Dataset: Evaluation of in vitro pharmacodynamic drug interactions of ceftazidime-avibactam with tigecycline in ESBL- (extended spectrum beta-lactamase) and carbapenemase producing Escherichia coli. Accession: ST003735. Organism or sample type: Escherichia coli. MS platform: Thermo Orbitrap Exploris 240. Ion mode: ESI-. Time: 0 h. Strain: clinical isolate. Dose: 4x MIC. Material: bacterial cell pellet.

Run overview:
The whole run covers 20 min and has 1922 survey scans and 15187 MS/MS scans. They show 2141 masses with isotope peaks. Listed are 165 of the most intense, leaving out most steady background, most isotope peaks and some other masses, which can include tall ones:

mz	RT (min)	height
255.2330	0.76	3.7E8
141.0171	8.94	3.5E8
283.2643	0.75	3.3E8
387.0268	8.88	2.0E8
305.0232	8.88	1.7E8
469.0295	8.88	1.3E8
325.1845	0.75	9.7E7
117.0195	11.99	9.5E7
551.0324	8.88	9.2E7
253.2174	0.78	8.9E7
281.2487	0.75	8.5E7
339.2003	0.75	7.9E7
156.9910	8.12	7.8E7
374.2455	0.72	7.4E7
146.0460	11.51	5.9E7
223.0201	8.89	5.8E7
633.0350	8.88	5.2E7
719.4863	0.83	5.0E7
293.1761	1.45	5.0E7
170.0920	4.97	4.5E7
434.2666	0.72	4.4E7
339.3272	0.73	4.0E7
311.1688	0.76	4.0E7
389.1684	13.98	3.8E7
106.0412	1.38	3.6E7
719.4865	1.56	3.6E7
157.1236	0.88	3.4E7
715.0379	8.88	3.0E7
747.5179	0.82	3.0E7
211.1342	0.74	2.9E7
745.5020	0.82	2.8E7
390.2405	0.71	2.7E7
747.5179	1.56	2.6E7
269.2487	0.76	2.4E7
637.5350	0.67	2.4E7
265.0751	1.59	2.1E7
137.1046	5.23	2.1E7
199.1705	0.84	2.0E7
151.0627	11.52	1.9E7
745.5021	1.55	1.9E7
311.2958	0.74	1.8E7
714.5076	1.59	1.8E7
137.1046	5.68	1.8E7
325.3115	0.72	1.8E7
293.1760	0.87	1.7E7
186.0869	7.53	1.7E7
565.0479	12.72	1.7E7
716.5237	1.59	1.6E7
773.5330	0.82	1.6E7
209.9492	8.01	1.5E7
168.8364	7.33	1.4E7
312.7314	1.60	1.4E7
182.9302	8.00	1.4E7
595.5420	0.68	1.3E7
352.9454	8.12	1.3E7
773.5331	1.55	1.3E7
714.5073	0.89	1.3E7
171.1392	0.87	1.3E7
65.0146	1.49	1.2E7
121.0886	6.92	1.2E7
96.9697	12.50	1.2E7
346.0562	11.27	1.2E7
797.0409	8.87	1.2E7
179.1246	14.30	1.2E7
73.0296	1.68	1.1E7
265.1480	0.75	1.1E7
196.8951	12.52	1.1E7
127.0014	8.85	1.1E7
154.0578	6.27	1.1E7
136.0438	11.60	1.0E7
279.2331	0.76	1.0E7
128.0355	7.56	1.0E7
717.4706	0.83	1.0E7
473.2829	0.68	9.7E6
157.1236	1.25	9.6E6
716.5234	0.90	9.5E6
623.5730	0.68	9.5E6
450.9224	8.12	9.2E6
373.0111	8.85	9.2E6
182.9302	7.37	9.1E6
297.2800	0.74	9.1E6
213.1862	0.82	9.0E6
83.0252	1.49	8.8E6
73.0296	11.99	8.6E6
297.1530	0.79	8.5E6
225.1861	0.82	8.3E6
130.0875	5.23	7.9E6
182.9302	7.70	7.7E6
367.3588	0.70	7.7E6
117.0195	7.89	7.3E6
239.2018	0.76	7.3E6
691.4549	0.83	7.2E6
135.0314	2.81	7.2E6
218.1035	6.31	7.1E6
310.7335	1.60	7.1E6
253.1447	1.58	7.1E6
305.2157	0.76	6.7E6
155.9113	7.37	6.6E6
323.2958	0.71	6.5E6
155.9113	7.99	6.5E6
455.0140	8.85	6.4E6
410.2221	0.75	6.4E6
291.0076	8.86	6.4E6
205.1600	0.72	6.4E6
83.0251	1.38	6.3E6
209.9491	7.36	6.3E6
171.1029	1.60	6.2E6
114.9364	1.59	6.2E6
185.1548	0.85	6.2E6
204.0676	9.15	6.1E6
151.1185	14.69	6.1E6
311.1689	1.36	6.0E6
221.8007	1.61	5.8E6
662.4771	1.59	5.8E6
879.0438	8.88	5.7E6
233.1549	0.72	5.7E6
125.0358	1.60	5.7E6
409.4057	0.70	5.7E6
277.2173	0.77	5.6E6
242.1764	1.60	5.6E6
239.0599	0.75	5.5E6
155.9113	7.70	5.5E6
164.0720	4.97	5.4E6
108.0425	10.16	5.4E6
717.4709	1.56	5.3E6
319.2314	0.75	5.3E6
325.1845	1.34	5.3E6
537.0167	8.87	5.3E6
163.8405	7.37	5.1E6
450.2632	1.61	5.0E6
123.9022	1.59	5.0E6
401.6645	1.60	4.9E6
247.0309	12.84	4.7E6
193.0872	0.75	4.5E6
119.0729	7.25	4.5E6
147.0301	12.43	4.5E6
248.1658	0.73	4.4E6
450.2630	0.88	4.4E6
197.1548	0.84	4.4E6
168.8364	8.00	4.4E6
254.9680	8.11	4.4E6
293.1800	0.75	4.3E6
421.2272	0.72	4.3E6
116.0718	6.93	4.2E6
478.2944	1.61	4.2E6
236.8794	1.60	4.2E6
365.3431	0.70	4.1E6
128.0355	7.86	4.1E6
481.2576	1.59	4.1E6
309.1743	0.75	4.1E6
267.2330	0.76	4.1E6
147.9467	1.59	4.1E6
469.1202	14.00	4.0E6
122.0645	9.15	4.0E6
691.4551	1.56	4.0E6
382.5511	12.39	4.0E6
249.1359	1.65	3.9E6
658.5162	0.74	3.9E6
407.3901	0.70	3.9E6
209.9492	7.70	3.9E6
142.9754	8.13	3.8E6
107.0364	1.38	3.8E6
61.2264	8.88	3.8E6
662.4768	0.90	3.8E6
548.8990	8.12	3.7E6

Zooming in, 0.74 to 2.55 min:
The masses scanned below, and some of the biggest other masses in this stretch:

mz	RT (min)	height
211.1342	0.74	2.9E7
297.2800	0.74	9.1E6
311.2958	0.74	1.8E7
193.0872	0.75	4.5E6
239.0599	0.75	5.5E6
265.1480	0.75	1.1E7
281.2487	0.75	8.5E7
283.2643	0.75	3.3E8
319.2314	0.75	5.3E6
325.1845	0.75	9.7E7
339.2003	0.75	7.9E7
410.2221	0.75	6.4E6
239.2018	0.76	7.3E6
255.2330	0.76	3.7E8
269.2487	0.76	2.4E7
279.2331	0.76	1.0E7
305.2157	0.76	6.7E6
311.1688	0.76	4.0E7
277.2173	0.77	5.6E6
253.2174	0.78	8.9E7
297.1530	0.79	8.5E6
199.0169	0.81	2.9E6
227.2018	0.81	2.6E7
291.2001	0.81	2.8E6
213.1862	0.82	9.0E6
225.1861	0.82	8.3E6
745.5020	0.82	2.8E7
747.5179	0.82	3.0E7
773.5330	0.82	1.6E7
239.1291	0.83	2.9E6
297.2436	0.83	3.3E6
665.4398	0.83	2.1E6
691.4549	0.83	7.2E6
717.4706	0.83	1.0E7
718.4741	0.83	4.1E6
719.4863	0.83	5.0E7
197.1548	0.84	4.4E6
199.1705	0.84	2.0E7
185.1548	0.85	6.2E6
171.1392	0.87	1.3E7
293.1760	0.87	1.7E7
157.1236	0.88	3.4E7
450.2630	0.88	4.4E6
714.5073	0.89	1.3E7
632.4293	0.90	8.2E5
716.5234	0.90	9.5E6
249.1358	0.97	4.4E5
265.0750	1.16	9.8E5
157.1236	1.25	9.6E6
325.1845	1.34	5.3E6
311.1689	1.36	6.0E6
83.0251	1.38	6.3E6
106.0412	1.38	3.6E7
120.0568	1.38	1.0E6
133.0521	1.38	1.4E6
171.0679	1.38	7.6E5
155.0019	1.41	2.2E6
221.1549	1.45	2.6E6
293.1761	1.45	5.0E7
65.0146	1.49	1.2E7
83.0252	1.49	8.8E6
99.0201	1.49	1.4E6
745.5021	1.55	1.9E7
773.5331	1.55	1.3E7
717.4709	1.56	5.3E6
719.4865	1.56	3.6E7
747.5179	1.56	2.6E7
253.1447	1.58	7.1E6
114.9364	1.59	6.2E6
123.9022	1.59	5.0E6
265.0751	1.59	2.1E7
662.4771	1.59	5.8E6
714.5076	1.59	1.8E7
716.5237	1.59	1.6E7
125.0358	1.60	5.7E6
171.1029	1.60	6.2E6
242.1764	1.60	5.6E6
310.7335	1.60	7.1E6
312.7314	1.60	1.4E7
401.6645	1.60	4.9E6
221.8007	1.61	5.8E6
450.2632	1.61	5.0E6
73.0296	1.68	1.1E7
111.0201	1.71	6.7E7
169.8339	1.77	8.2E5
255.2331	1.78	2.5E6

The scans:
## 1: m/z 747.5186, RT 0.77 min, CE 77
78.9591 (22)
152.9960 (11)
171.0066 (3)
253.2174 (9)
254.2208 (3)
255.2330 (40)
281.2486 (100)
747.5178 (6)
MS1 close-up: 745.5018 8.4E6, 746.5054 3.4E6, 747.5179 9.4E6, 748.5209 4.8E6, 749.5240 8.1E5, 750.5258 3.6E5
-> Lipid: PG 16:0_18:1 (C40H77O10P, [M-H]-).
Peak formulas, by exact mass:
- m/z 78.9591 O3P-
- m/z 152.9960 C3H6O5P-
- m/z 253.2174 C16H29O2-
- m/z 255.2330 C16H31O2-
- m/z 281.2486 C18H33O2-
- m/z 747.5178 precursor

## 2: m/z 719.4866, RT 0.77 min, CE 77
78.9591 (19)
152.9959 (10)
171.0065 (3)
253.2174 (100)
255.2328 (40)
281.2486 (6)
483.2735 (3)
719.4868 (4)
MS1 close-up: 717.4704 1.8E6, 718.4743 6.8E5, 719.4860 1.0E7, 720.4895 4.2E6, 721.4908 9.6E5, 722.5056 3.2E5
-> [M-H]- of PG 16:0_16:1, C38H73O10P (rule-based lipid annotation).
Peak formulas, by exact mass:
- m/z 78.9591 O3P-
- m/z 152.9959 C3H6O5P-
- m/z 253.2174 C16H29O2-
- m/z 255.2328 C16H31O2-
- m/z 281.2486 C18H33O2-
- m/z 719.4868 precursor

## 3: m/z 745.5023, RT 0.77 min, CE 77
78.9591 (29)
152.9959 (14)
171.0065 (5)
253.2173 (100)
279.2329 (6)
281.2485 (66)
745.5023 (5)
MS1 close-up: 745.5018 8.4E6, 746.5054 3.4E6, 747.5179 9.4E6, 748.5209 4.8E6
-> phosphatidylglycerol (or its isomer BMP); PG 16:1_18:1; C40H75O10P; [M-H]-. Chain lengths come from the fragments; sn-positions and double-bond positions are open.
Peak formulas, by exact mass:
- m/z 78.9591 O3P-
- m/z 152.9959 C3H6O5P-
- m/z 171.0065 C3H8O6P-
- m/z 253.2173 C16H29O2-
- m/z 279.2329 C18H31O2-
- m/z 281.2485 C18H33O2-
- m/z 745.5023 precursor

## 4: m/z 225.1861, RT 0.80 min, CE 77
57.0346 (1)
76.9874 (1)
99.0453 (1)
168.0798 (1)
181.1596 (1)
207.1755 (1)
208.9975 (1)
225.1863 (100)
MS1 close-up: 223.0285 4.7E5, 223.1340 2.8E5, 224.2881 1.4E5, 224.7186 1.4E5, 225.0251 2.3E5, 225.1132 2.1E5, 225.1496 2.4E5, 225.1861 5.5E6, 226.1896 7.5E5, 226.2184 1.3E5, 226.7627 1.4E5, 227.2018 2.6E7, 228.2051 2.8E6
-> Composition C14H25O2-; not identified further. Possibly formed in the source. Confidence 1.00.
Peak formulas, by exact mass:
- m/z 57.0346 C3H5O- (loss of C11H20O)
- m/z 99.0453 C5H7O2- (loss of C9H18)
- m/z 181.1596 C12H21O- (loss of C2H4O)
- m/z 207.1755 C14H23O- (loss of H2O)
- m/z 225.1863 precursor

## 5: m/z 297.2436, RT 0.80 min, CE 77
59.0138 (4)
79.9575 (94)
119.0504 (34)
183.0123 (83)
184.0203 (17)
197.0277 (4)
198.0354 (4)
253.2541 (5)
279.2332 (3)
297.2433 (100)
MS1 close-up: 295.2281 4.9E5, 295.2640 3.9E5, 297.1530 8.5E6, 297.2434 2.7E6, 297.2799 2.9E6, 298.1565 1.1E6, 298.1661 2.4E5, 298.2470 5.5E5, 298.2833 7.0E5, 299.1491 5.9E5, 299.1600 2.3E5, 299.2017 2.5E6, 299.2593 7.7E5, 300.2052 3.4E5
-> Ion C18H33O3-, likely [M-H]- of C18H34O3; structure open. The spectrum may be mixed.

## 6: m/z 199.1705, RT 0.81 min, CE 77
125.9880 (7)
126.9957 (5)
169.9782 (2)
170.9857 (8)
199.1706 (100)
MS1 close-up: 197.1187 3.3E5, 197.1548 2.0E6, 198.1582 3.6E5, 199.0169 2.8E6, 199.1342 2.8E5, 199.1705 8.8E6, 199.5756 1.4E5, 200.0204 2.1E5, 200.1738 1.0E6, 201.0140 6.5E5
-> Composition C12H23O2-; not identified further.

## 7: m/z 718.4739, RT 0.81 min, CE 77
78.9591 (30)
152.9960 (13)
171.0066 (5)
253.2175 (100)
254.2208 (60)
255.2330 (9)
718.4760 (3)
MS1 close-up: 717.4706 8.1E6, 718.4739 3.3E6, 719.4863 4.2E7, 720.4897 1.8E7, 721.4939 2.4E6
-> Tentative composition C38H70O10P-.

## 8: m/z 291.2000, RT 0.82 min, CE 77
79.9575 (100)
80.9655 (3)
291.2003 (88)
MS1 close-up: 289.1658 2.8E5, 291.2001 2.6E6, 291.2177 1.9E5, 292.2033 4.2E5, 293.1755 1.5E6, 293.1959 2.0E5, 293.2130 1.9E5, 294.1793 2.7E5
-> Ion C15H31O3S-, likely [M-H]- of C15H32O3S; structure open. Confidence 0.99.
Candidates for C15H32O3S [M-H]-, with the chance of each:
- 0.29 pentadecane-1-sulfonic acid, CCCCCCCCCCCCCCCS(=O)(=O)O
- 0.71 something else

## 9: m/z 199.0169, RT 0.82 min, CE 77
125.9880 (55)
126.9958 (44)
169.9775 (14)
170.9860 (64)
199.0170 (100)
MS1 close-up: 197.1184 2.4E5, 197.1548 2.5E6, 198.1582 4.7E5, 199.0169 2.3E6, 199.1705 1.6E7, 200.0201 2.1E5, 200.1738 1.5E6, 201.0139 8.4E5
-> Ion C9H8ClO3-, likely [M-H]- of C9H9ClO3; structure open. Confidence 0.98. Likely class: Benzene and substituted derivatives.
Peak formulas, by exact mass:
- m/z 125.9880 C6H3ClO-•
- m/z 126.9958 C6H4ClO- (loss of C3H4O2)
- m/z 169.9775 C7H3ClO3-•
- m/z 170.9860 C7H4ClO3- (loss of C2H4)
- m/z 199.0170 precursor

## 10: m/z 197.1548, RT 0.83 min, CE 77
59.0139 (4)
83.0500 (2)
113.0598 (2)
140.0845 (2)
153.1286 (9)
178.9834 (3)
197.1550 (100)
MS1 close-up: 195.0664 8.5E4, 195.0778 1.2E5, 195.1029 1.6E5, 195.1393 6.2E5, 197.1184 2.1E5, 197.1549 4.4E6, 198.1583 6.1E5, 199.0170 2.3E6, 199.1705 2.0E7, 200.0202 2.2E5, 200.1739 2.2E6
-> Ion C12H21O2-, likely [M-H]- of C12H22O2; structure open. Confidence 0.99.
Peak formulas, by exact mass:
- m/z 59.0139 C2H3O2- (loss of C10H18)
- m/z 83.0500 C5H7O- (loss of C7H14O)
- m/z 153.1286 C10H17O- (loss of C2H4O)
- m/z 197.1550 precursor

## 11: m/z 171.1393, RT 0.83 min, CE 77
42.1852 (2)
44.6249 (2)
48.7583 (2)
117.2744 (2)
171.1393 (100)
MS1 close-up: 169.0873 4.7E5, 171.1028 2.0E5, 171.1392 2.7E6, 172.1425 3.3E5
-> Composition C10H19O2-; not identified further. This scan alone may not settle the call.

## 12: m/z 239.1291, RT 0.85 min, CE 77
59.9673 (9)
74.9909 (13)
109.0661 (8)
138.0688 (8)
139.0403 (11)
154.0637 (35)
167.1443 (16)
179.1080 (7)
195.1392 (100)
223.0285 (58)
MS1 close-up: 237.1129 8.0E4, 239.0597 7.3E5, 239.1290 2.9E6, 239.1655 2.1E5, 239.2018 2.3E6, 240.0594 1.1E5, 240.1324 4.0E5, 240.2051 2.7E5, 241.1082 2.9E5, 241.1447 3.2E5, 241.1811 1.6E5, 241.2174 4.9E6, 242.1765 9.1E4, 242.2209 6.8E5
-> Ion C13H19O4-, likely [M-H]- of C13H20O4; structure open. Confidence 0.99.
Candidates for C13H20O4 [M-H]-, with the chance of each:
- 0.20 CC(C)CC(=O)C1=C(O)C(CC(C)C)OC1=O
- 0.80 something else
Peak formulas, by exact mass:
- m/z 109.0661 C7H9O- (loss of C6H10O3)
- m/z 139.0403 C7H7O3- (loss of C6H12O)
- m/z 154.0637 C8H10O3-•
- m/z 167.1443 C11H19O- (loss of C2O3)
- m/z 179.1080 C11H15O2- (loss of C2H4O2)
- m/z 195.1392 C12H19O2- (loss of CO2)

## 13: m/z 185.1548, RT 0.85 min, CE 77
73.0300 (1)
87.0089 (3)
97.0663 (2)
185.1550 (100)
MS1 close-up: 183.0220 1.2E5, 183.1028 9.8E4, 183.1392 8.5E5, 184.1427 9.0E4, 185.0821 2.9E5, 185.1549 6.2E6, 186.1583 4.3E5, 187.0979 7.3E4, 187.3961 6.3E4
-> Ion C11H21O2-, likely [M-H]- of C11H22O2; structure open.

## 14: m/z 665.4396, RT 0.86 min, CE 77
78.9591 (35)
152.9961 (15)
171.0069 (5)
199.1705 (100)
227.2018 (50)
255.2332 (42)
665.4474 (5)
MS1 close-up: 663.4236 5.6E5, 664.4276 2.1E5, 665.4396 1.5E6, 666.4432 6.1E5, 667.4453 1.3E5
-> [M-H]- of PG 28:0, C34H67O10P (rule-based lipid annotation). Sum composition; the individual chains are not resolved.
Peak formulas, by exact mass:
- m/z 78.9591 O3P-
- m/z 152.9961 C3H6O5P-
- m/z 171.0069 C3H8O6P-
- m/z 199.1705 C12H23O2-
- m/z 227.2018 C14H27O2-
- m/z 255.2332 C16H31O2-
- m/z 665.4474 precursor

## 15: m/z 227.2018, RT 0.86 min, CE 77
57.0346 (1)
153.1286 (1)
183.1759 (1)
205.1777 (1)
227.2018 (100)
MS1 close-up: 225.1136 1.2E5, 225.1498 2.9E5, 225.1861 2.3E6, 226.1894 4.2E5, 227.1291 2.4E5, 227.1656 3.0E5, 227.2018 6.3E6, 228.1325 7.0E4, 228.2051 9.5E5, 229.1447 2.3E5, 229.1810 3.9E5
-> Composition C14H27O2-; not identified further. Possibly formed in the source. Confidence 0.98.
Peak formulas, by exact mass:
- m/z 57.0346 C3H5O- (loss of C11H22O)
- m/z 153.1286 C10H17O- (loss of C4H10O)
- m/z 183.1759 C12H23O- (loss of C2H4O)
- m/z 227.2018 precursor

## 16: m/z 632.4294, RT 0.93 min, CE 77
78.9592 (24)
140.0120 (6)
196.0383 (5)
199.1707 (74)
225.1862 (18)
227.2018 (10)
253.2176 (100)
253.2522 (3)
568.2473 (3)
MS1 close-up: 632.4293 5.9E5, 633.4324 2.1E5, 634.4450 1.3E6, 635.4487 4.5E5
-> Fragments are those of a phosphatidylethanolamine. Mass fits PE 12:0_16:1, C33H64NO8P, as [M-H]-.
Peak formulas, by exact mass:
- m/z 78.9592 O3P-
- m/z 140.0120 C2H7NO4P-
- m/z 196.0383 C5H11NO5P-
- m/z 199.1707 C12H23O2-
- m/z 225.1862 C14H25O2-
- m/z 227.2018 C14H27O2-
- m/z 253.2176 C16H29O2-

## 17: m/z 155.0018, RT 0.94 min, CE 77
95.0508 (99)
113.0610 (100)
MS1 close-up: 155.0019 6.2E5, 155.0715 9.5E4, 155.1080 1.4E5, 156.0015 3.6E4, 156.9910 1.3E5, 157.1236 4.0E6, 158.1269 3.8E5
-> Tentative composition C3H7O5S-. This scan alone may not settle the call. Much of the strong signal is not assigned to this ion.

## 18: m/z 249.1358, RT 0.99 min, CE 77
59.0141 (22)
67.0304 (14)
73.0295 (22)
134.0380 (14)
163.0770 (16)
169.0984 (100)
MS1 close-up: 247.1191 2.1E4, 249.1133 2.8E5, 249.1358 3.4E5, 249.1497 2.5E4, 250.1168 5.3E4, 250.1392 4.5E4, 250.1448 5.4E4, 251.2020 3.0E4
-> Composition C12H17N4O2-; not identified further. Confidence 0.99.
Peak formulas, by exact mass:
- m/z 59.0141 C2H3O2- (loss of C10H14N4)
- m/z 67.0304 C3H3N2- (loss of C9H14N2O2)
- m/z 73.0295 C3H5O2- (loss of C9H12N4)
- m/z 134.0380 C8H6O2-•
- m/z 163.0770 C10H11O2- (loss of C2H6N4)
- m/z 169.0984 C8H13N2O2- (loss of C4H4N2)

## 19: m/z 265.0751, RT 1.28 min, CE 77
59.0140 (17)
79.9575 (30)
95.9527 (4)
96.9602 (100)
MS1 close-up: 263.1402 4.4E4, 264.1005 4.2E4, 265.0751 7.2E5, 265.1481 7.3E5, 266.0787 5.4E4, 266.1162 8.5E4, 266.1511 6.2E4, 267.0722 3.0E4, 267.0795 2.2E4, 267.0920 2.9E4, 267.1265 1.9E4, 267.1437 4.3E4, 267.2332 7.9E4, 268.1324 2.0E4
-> Tentative composition C10H17O6S-. Confidence 0.72. The spectrum may be mixed.
Peak formulas, by exact mass:
- m/z 59.0140 C2H3O2-
- m/z 96.9602 HO4S- (loss of C10H16O2)

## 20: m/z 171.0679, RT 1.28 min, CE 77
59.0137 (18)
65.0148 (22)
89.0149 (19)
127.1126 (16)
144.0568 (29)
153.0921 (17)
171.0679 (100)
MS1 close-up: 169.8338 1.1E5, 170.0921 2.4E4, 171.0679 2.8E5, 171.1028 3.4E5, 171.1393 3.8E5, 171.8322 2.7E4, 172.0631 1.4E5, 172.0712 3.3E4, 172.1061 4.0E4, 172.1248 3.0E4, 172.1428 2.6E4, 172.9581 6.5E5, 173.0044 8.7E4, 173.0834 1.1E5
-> Ion C9H7N4-, likely [M-H]- of C9H8N4; structure open. Confidence 0.71. The spectrum may be mixed.
Candidates for C9H8N4 [M-H]-, with the chance of each:
- 0.07 2-ethylpropane-1,1,3,3-tetracarbonitrile, CCC(C(C#N)C#N)C(C#N)C#N
- 0.07 2,2-dimethylpropane-1,1,3,3-tetracarbonitrile, CC(C)(C(C#N)C#N)C(C#N)C#N
- 0.05 2-amino-4,6-dimethylpyridine-3,5-dicarbonitrile, Cc1nc(N)c(C#N)c(C)c1C#N
- 0.04 CCCC(C#N)(C#N)C(C#N)C#N (in silico)
- 0.77 something else
Peak formulas, by exact mass:
- m/z 65.0148 C3HN2- (loss of C6H6N2)
- m/z 144.0568 C8H6N3- (loss of HCN)
- m/z 171.0679 precursor

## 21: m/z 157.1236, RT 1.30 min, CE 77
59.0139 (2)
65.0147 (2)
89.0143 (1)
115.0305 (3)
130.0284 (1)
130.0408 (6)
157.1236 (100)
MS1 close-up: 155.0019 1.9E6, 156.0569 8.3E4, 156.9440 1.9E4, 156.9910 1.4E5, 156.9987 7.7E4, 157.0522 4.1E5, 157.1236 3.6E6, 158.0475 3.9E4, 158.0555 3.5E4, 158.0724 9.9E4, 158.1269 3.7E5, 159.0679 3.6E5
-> Ion C9H17O2-, likely [M-H]- of C9H18O2; structure open.

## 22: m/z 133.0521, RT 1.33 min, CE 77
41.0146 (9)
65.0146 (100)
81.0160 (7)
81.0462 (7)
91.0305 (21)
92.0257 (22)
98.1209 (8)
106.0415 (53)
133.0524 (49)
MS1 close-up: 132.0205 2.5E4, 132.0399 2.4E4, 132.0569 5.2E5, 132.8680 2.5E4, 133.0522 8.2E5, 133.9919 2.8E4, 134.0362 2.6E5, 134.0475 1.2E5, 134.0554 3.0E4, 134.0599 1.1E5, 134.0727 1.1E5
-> Composition C6H5N4-; not identified further. Confidence 1.00.
Peak formulas, by exact mass:
- m/z 65.0146 C3HN2- (loss of C3H4N2)
- m/z 91.0305 C5H3N2- (loss of CH2N2)
- m/z 92.0257 C4H2N3- (loss of C2H3N)
- m/z 106.0415 C5H4N3- (loss of HCN)
- m/z 133.0524 precursor

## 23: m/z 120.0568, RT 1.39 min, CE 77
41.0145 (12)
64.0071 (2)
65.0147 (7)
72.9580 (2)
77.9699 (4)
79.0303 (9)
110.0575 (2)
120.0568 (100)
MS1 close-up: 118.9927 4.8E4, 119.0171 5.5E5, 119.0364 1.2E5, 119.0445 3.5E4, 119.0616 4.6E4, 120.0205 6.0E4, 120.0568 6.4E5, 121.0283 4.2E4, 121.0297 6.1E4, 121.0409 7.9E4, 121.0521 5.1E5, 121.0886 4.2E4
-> Ion C6H6N3-, likely [M-H]- of C6H7N3; structure open. Confidence 0.96.
Candidates for C6H7N3 [M-H]-, with the chance of each:
- 0.07 2,5-dimethyl-1H-imidazole-4-carbonitrile, Cc1nc(C#N)c(C)[nH]1
- 0.06 3,5-dimethyl-1H-pyrazole-4-carbonitrile, Cc1n[nH]c(C)c1C#N
- 0.87 something else
Peak formulas, by exact mass:
- m/z 64.0071 C3N2-•
- m/z 65.0147 C3HN2- (loss of C3H5N)
- m/z 79.0303 C4H3N2- (loss of C2H3N)
- m/z 120.0568 precursor

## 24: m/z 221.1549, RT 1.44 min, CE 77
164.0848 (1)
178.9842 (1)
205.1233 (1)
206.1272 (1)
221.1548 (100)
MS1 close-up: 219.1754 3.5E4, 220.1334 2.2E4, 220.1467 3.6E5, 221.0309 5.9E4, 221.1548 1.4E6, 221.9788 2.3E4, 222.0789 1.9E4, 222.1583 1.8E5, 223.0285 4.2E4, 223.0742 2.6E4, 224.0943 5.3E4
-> Composition C14H21O2-; not identified further. Confidence 1.00. Likely class: Benzene and substituted derivatives. Possibly formed in the source.
Peak formulas, by exact mass:
- m/z 164.0848 C10H12O2-•
- m/z 205.1233 C13H17O2- (loss of CH4)
- m/z 221.1548 precursor

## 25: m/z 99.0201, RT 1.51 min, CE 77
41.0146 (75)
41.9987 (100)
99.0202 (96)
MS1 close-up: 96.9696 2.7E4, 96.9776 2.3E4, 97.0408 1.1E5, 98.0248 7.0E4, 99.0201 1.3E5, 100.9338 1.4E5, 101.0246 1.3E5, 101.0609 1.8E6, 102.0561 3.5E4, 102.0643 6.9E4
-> Ion C3H3N2O2-, likely [M-H]- of C3H4N2O2; structure open. Confidence 0.98.
Candidates for C3H4N2O2 [M-H]-, with the chance of each:
- 0.15 Hydantoin, O=C1CNC(=O)N1
- 0.09 2-amino-1,3-oxazol-4-one, NC1=NC(=O)CO1
- 0.07 N#CNC(=O)CO (in silico)
- 0.69 something else
Peak formulas, by exact mass:
- m/z 41.9987 CNO- (loss of C2H3NO)
- m/z 99.0202 precursor

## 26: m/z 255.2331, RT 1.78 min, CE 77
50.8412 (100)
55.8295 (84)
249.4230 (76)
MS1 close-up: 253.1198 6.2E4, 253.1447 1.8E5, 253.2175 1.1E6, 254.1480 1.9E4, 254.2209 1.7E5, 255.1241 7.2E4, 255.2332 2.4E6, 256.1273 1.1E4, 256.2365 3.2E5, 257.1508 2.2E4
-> Composition C16H31O2-; not identified further. This scan alone may not settle the call. Much of the strong signal is not assigned to this ion.

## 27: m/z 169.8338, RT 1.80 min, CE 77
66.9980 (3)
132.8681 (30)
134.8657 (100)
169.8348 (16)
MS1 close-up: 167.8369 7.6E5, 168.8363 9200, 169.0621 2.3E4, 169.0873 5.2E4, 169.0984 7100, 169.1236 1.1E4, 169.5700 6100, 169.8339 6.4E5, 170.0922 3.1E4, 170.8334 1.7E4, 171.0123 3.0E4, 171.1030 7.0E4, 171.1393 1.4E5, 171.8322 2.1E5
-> Reads as inorganic or metal-containing ion. This scan alone may not settle the call. Confidence 0.78.

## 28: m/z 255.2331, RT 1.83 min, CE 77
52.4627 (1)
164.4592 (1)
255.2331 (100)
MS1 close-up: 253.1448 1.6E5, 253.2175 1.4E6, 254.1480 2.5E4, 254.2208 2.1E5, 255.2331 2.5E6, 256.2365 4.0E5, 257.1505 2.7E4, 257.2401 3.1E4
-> Composition C16H31O2-; not identified further. This scan alone may not settle the call.

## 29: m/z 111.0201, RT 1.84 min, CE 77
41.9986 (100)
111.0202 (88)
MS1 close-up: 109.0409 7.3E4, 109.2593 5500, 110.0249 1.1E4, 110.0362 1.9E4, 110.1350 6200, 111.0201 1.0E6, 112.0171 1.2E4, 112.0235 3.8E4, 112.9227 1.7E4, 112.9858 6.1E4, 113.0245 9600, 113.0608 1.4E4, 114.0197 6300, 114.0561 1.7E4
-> Composition C4H3N2O2-; not identified further. This scan alone may not settle the call. Confidence 0.98.
Peak formulas, by exact mass:
- m/z 41.9986 CNO- (loss of C3H3NO)
- m/z 111.0202 precursor

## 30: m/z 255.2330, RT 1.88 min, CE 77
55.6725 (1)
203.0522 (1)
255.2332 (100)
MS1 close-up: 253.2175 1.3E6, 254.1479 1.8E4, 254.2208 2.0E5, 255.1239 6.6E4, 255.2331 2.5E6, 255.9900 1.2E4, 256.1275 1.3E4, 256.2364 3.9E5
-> Tentative composition C16H31O2-. This scan alone may not settle the call.

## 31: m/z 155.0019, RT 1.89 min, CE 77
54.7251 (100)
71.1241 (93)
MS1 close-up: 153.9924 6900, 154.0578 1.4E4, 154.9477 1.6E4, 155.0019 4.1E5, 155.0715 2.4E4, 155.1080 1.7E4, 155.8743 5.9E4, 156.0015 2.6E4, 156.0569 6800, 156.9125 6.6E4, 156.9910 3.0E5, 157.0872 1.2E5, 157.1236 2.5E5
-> Tentative composition C3H7O5S-. This scan alone may not settle the call. Much of the strong signal is not assigned to this ion.

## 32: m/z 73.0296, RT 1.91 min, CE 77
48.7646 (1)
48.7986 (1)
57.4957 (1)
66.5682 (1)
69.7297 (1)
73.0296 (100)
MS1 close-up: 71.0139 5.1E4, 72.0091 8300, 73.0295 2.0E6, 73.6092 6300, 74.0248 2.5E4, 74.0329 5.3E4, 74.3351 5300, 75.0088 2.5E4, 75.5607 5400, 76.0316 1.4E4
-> Composition C3H5O2-; not identified further. This scan alone may not settle the call.

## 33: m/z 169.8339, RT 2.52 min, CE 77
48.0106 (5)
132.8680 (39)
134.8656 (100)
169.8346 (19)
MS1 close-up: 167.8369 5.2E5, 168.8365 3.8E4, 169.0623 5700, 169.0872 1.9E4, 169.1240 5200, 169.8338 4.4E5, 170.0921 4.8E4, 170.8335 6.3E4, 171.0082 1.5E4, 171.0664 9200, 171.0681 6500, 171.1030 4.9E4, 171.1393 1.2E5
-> Reads as inorganic or metal-containing ion. This scan alone may not settle the call. Confidence 0.78.

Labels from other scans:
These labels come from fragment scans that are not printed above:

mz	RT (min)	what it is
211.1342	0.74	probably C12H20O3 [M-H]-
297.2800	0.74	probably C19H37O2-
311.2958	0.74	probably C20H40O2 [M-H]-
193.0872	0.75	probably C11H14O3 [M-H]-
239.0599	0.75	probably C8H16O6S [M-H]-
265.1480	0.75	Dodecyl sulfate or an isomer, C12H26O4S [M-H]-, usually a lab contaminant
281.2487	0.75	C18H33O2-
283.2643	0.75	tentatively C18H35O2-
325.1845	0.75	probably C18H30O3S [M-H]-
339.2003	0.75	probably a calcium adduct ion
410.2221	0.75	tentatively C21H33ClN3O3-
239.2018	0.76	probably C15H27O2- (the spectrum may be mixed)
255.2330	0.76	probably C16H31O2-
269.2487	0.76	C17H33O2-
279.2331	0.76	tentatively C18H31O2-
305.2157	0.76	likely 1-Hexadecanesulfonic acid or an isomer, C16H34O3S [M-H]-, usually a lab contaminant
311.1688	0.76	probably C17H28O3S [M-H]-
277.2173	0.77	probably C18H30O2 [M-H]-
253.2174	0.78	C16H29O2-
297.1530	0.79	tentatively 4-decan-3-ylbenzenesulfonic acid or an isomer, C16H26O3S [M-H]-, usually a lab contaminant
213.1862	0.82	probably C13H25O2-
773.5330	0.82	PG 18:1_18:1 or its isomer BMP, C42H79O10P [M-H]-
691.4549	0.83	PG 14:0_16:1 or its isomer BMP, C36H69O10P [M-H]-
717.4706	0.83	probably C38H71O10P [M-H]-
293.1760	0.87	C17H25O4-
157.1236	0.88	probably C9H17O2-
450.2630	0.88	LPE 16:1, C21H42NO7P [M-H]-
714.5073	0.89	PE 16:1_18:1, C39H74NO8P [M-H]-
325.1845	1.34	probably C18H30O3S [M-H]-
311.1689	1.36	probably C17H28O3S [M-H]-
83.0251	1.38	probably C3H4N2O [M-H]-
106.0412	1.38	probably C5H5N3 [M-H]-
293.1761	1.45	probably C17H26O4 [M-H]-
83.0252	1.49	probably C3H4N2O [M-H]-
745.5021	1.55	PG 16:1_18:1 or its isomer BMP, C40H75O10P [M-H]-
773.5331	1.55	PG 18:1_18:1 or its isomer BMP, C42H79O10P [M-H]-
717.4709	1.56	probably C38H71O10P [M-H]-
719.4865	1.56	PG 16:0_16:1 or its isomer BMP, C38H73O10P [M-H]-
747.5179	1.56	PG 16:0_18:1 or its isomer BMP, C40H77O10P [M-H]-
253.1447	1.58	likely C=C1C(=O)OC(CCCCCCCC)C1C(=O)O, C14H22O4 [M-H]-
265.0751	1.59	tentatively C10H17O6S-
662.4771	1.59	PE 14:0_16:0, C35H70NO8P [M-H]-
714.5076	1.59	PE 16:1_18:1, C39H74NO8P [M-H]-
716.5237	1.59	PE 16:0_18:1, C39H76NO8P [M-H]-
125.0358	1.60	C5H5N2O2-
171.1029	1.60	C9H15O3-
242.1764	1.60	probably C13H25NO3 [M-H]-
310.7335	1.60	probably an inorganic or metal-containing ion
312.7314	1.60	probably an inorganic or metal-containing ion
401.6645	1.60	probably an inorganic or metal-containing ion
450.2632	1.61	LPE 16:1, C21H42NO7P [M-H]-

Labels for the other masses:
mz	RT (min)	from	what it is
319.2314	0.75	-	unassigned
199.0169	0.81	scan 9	probably C9H9ClO3 [M-H]-
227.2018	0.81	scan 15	C14H27O2-
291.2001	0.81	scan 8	probably C15H32O3S [M-H]-
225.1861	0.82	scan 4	C14H25O2-
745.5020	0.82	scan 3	PG 16:1_18:1 or its isomer BMP, C40H75O10P [M-H]-
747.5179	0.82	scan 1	PG 16:0_18:1 or its isomer BMP, C40H77O10P [M-H]-
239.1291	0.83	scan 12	probably C13H20O4 [M-H]-
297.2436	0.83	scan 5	probably C18H34O3 [M-H]- (the spectrum may be mixed)
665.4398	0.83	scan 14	PG 28:0 or its isomer BMP, C34H67O10P [M-H]-
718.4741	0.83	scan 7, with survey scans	probably an isotope peak of 717.4706
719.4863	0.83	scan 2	PG 16:0_16:1 or its isomer BMP, C38H73O10P [M-H]-
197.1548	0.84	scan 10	probably C12H22O2 [M-H]-
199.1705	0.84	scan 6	probably C12H23O2-
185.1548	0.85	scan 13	probably C11H22O2 [M-H]-
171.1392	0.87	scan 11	probably C10H19O2-
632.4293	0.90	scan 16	PE 12:0_16:1, C33H64NO8P [M-H]-
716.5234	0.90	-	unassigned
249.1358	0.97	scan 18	C12H17N4O2-
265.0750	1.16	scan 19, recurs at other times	tentatively C10H17O6S- (the spectrum may be mixed) (perhaps background, or a peak's tail)
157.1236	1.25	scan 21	probably C9H18O2 [M-H]-
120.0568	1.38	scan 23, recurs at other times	probably C6H7N3 [M-H]- (perhaps background, or a peak's tail)
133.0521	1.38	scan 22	C6H5N4-
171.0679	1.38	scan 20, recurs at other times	probably C9H8N4 [M-H]- (the spectrum may be mixed) (perhaps background, or a peak's tail)
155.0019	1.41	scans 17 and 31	tentatively C3H7O5S- (the spectrum may be mixed)
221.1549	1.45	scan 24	C14H21O2-
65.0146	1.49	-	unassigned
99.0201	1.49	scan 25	probably C3H4N2O2 [M-H]-
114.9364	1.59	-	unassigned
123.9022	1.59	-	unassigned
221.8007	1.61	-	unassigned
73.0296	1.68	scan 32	probably C3H5O2-
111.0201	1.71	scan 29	probably C4H3N2O2-
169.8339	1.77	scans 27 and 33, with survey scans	probably an isotope peak of 167.8369
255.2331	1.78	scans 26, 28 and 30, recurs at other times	probably C16H31O2- (the spectrum may be mixed) (perhaps background, or a peak's tail)